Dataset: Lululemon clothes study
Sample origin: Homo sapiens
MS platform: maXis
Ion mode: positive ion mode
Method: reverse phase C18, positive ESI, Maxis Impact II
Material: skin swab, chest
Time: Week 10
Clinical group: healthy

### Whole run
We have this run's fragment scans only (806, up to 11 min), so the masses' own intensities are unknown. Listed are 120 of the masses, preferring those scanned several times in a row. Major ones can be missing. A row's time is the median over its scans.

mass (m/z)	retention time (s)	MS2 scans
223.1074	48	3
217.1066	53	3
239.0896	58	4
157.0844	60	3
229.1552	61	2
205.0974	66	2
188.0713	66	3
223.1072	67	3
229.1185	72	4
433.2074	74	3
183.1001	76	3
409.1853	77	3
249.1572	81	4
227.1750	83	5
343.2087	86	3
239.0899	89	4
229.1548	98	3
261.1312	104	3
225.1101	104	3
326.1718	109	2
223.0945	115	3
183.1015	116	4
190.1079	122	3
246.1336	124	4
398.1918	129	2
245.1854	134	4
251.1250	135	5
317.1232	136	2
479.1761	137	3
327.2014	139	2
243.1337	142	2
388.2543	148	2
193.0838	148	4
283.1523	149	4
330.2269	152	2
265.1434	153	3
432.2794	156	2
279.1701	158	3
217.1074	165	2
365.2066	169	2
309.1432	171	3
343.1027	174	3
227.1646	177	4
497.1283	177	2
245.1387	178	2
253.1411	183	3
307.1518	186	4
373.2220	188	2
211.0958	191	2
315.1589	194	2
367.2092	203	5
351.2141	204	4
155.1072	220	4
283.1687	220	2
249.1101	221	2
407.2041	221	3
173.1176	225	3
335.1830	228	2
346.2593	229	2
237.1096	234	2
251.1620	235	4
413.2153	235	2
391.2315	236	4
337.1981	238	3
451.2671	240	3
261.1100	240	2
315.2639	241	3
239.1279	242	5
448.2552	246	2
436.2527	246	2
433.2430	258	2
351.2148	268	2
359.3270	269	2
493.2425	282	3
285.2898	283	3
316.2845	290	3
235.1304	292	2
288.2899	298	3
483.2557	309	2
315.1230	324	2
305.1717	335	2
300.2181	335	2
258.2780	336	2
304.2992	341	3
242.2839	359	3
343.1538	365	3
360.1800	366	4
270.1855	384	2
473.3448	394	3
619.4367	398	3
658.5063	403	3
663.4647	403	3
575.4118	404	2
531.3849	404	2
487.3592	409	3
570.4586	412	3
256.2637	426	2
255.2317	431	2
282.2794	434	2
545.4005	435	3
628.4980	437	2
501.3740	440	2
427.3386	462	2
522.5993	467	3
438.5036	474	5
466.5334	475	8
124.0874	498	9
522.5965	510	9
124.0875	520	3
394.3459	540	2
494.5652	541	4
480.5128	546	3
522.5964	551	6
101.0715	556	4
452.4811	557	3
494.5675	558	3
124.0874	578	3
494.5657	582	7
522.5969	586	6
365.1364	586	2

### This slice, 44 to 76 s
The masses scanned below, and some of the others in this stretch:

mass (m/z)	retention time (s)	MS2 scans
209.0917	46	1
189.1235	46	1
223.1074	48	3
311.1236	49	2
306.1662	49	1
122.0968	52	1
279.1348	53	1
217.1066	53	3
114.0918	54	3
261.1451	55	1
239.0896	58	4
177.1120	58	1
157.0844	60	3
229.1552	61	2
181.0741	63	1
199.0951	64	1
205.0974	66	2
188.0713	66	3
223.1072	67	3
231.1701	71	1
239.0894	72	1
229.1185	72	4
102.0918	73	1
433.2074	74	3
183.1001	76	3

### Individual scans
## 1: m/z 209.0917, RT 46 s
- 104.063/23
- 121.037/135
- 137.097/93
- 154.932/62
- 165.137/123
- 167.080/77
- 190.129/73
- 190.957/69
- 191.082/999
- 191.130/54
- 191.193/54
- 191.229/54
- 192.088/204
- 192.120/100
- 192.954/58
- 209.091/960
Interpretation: Losses from the precursor: H2O to 191.082. Formula candidates: C10H13N2O3+, score 0.89. If right, neutral C10H12N2O3, [M+H]+. Assuming C10H13N2O3+: peaks explained: 191.082 C10H11N2O2+, 167.080 C8H11N2O2+, 137.097 C9H13O+.

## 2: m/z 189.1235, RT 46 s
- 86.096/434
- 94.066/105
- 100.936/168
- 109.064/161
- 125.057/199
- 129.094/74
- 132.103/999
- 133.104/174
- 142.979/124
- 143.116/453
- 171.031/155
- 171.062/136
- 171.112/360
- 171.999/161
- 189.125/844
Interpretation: [M+H]+ of C8H16N2O3; probably Gly-Leu, CC(C)CC(NC(=O)CN)C(=O)O or a near isomer.
Annotated peaks:
  86.096: C5H12N+ (C3H5NO3 lost)
  94.066: C6H8N+
  109.064: C7H9O+
  132.103: C6H14NO2+ (C2H3NO lost)
  143.116: C7H15N2O+ (CH2O2 lost)
  171.112: C8H15N2O2+ (H2O lost)
  189.125: C8H17N2O3+ (precursor)

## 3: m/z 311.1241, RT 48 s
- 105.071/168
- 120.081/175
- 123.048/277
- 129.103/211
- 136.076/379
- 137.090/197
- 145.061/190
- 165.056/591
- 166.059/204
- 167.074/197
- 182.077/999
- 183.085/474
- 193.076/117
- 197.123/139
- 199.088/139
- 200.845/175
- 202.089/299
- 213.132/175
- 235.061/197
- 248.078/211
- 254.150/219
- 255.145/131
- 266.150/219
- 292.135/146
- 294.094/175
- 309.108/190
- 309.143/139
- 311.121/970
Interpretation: [M+H]+ of C14H18N2O6; probably Glutamyltyrosine, NC(CCC(=O)NC(Cc1ccc(O)cc1)C(=O)O)C(=O)O or a near isomer. Class: Carboxylic acids and derivatives.
Annotated peaks:
  105.071: C8H9+
  120.081: C8H10N+ (C6H9NO6 lost)
  129.103: C6H13N2O+ (C8H6O5 lost)
  136.076: C8H10NO+ (C6H9NO5 lost)
  137.090: C4H13N2O3+ (C10H6O3 lost)
  145.061: C5H9N2O3+ (C9H10O3 lost)
  165.056: C9H9O3+ (C5H10N2O3 lost)
  183.085: C6H15O6+ (C8H4N2 lost)
  193.076: C13H9N2+
  199.088: C12H11N2O+
  235.061: C12H11O5+ (C2H8N2O lost)
  311.121: C14H19N2O6+ (precursor)
Possible structures for C14H18N2O6 [M+H]+ (probability):
  Glutamyltyrosine, NC(CCC(=O)NC(Cc1ccc(O)cc1)C(=O)O)C(=O)O (0.43)
  alpha-Glutamyl-Tyrosine, NC(CCC(=O)O)C(=O)NC(Cc1ccc(O)cc1)C(=O)O (0.10)
  something else (0.47)

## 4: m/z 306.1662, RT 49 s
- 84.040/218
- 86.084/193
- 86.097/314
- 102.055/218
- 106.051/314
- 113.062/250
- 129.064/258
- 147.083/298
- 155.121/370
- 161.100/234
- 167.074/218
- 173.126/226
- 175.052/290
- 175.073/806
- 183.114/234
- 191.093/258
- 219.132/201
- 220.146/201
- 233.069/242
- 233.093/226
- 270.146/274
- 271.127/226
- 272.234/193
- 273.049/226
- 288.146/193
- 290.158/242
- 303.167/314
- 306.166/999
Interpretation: Ion formula probably C12H24N3O6+. This scan alone may not settle the call.

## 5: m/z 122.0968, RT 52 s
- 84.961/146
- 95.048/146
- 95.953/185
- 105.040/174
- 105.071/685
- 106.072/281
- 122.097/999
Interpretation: Ion formula C8H12N+; adduct and structure open. This scan alone may not settle the call.

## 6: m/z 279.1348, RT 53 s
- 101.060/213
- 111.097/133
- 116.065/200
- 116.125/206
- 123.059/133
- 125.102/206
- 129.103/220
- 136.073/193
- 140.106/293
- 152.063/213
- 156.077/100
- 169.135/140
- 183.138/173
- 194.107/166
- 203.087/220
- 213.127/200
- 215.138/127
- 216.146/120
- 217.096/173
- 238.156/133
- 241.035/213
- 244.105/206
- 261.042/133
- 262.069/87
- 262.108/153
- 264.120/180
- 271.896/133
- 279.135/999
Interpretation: Ion formula probably C14H19N2O4+. This scan alone may not settle the call.

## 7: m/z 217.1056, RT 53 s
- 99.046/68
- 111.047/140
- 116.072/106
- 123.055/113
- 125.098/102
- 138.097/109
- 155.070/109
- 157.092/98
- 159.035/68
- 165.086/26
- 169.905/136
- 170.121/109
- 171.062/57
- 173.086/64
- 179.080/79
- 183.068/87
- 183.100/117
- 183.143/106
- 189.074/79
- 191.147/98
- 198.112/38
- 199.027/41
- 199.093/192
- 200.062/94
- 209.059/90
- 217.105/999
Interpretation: Ion formula probably C10H17O5+. This scan alone may not settle the call.

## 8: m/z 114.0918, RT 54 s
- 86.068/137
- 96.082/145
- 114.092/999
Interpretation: Likely formula C6H11NO ([M+H]+, ion C6H12NO+). This scan alone may not settle the call.
Annotated peaks:
  96.082: C6H10N+ (H2O lost)
  114.092: C6H12NO+ (precursor)
Possible structures for C6H11NO [M+H]+ (probability):
  5-imino-3-methylpentan-2-one, CC(=O)C(C)CC=N (0.07)
  6-aminocyclohex-3-en-1-ol, NC1CC=CCC1O (0.03)
  something else (0.90)

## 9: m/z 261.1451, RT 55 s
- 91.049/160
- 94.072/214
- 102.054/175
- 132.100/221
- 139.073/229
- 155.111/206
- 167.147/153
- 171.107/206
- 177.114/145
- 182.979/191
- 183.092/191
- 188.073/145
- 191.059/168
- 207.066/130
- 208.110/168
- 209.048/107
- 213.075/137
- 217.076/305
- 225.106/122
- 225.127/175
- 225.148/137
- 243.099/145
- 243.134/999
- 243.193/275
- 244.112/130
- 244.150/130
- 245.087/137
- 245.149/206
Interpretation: Ion formula C11H21N2O5+; adduct and structure open. This scan alone may not settle the call. Some main peaks are unassigned, so the spectrum may be mixed.

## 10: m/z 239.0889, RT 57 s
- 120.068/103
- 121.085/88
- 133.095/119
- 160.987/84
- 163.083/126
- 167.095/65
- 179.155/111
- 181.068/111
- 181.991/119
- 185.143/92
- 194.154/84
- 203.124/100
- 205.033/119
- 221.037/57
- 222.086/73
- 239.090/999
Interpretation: Ion formula probably C10H16NaO5+. Another ion of the same compound would help confirm this.

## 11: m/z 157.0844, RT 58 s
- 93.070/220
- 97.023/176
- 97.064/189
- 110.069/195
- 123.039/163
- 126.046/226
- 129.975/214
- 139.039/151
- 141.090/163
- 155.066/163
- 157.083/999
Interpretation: Ion formula probably C6H14NaO3+. This scan alone may not settle the call.

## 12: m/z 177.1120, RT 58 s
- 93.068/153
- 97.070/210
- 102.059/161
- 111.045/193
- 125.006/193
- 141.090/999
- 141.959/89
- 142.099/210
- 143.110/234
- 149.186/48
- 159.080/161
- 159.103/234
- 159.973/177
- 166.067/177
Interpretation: Ion formula probably C8H17O4+.
Annotated peaks:
  93.068: C7H9+
  111.045: C6H7O2+
  141.090: C8H13O2+ (2 H2O lost)
  159.103: C8H15O3+ (H2O lost)

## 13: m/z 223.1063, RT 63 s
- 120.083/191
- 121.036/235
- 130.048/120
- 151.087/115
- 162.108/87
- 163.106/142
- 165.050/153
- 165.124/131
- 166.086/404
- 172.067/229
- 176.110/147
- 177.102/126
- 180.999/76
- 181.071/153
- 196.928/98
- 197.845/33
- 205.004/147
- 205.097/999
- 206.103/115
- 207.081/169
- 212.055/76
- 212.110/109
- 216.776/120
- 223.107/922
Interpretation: Ion formula C11H15N2O3+; adduct and structure open. This scan alone may not settle the call.

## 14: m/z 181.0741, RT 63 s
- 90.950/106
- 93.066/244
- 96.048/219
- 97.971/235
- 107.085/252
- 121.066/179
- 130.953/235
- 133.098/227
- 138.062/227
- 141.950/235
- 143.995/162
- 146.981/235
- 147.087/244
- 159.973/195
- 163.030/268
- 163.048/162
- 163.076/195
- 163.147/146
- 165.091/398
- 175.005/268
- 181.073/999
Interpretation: Ion formula probably C7H9N4O2+. This scan alone may not settle the call. Some main peaks are unassigned, so the spectrum may be mixed.

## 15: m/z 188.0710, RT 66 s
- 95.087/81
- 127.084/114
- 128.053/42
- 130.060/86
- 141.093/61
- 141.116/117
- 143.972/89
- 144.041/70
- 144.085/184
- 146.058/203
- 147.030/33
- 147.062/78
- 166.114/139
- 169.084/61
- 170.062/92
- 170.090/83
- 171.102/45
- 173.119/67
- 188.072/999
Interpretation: Ion formula C11H10NO2+; adduct and structure open. This scan alone may not settle the call.

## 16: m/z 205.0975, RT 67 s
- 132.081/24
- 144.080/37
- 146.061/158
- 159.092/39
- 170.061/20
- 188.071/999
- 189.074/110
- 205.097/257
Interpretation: [M+H]+ of Tryptophan (C11H12N2O2); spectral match. NC(Cc1c[nH]c2ccccc12)C(=O)O The spectrum does not separate it from O=C(O)CNCc1c[nH]c2ccccc12.
Annotated peaks:
  132.081: C9H10N+ (C2H3NO2 lost)
  144.080: C10H10N+ (CH3NO2 lost)
  146.061: C9H8NO+ (C2H5NO lost)
  159.092: C10H11N2+ (CH2O2 lost)
  170.061: C11H8NO+ (H2O + NH3 lost)
  188.071: C11H10NO2+ (NH3 lost)
  205.097: C11H13N2O2+ (precursor)

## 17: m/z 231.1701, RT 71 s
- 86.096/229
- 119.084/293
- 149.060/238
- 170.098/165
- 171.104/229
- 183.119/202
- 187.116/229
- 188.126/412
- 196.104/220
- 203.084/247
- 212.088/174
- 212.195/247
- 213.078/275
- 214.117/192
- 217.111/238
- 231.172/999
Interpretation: Ion formula probably C11H23N2O3+. This scan alone may not settle the call.

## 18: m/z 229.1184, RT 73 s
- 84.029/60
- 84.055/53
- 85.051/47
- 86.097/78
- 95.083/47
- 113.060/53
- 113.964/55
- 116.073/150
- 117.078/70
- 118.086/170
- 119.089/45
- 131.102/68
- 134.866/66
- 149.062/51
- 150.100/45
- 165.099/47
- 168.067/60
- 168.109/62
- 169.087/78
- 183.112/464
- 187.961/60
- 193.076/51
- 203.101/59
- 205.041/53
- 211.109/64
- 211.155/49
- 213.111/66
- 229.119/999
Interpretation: Ion formula probably C10H17N2O4+.
Annotated peaks:
  86.097: C5H12N+ (C5H5NO4 lost)
  113.060: C6H9O2+ (C4H8N2O2 lost)
  118.086: C5H12NO2+ (C5H5NO2 lost)
  168.067: C8H10NO3+ (C2H7NO lost)
  169.087: C9H13O3+ (CH4N2O lost)
  183.112: C9H15N2O2+ (CH2O2 lost)
  203.101: C8H15N2O4+ (C2H2 lost)
  211.109: C10H15N2O3+ (H2O lost)
  229.119: C10H17N2O4+ (precursor)
Possible structures for C10H16N2O4 [M+H]+ (probability):
  Pyroglutamylvaline, CC(C)C(NC(=O)C1CCC(=O)N1)C(=O)O (0.14)
  something else (0.86)

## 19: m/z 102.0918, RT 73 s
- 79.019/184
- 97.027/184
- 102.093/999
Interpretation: Ion formula probably C5H12NO+. May be an in-source fragment.

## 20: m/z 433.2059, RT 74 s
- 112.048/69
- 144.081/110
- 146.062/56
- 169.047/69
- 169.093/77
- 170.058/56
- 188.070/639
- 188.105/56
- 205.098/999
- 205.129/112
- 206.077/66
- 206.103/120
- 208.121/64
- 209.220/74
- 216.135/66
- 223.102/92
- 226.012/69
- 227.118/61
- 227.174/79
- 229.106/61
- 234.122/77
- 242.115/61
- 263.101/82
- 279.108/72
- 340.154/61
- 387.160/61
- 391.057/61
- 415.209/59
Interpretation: Likely formula C21H28N4O6 ([M+H]+, ion C21H29N4O6+). This scan alone may not settle the call.
Annotated peaks:
  144.081: C10H10N+
  169.047: C3H9N2O6+
  188.070: C11H10NO2+
  205.098: C11H13N2O2+
  205.129: C7H17N4O3+
  206.077: C6H12N3O5+
  216.135: C9H18N3O3+
  223.102: C6H15N4O5+
  227.118: C14H15N2O+
  227.174: C12H23N2O2+
  234.122: C12H16N3O2+ (C9H13NO4 lost)
  242.115: C10H16N3O4+ (C11H13NO2 lost)
  279.108: C12H15N4O4+ (C9H14O2 lost)

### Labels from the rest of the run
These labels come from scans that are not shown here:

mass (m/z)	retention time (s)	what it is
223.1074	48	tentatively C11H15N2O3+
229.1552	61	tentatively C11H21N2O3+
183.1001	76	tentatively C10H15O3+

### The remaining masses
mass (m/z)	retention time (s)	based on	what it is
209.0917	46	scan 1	no label
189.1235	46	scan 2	likely Gly-Leu or an isomer, C8H16N2O3 [M+H]+
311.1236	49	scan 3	likely Glutamyltyrosine or an isomer, C14H18N2O6 [M+H]+
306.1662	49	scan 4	tentatively C12H24N3O6+
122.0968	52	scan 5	probably C8H12N+
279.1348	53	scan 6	tentatively C14H19N2O4+
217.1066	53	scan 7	tentatively C10H17O5+
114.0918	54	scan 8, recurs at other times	probably C6H11NO [M+H]+ (perhaps background, or a peak's tail)
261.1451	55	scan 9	probably C11H21N2O5+ (the spectrum may be mixed)
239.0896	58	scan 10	tentatively C10H16NaO5+
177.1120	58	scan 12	tentatively C8H17O4+
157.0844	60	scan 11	tentatively C6H14NaO3+
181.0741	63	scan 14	tentatively C7H9N4O2+ (the spectrum may be mixed)
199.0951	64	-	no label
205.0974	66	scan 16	putatively Tryptophan or an isomer, C11H12N2O2 [M+H]+
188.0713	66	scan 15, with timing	probably [M+H-NH3]+ of the molecule that gives 205.0974 (putatively Tryptophan or an isomer)
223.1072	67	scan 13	probably C11H15N2O3+
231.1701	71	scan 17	tentatively C11H23N2O3+
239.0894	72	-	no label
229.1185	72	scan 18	tentatively C10H17N2O4+
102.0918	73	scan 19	tentatively C5H12NO+
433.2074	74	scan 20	probably C21H28N4O6 [M+H]+

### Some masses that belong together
- At 66 s, 2 masses probably come from one molecule, putatively Tryptophan or an isomer (C11H12N2O2): 205.0974 [M+H]+ and 188.0713 [M+H-NH3]+.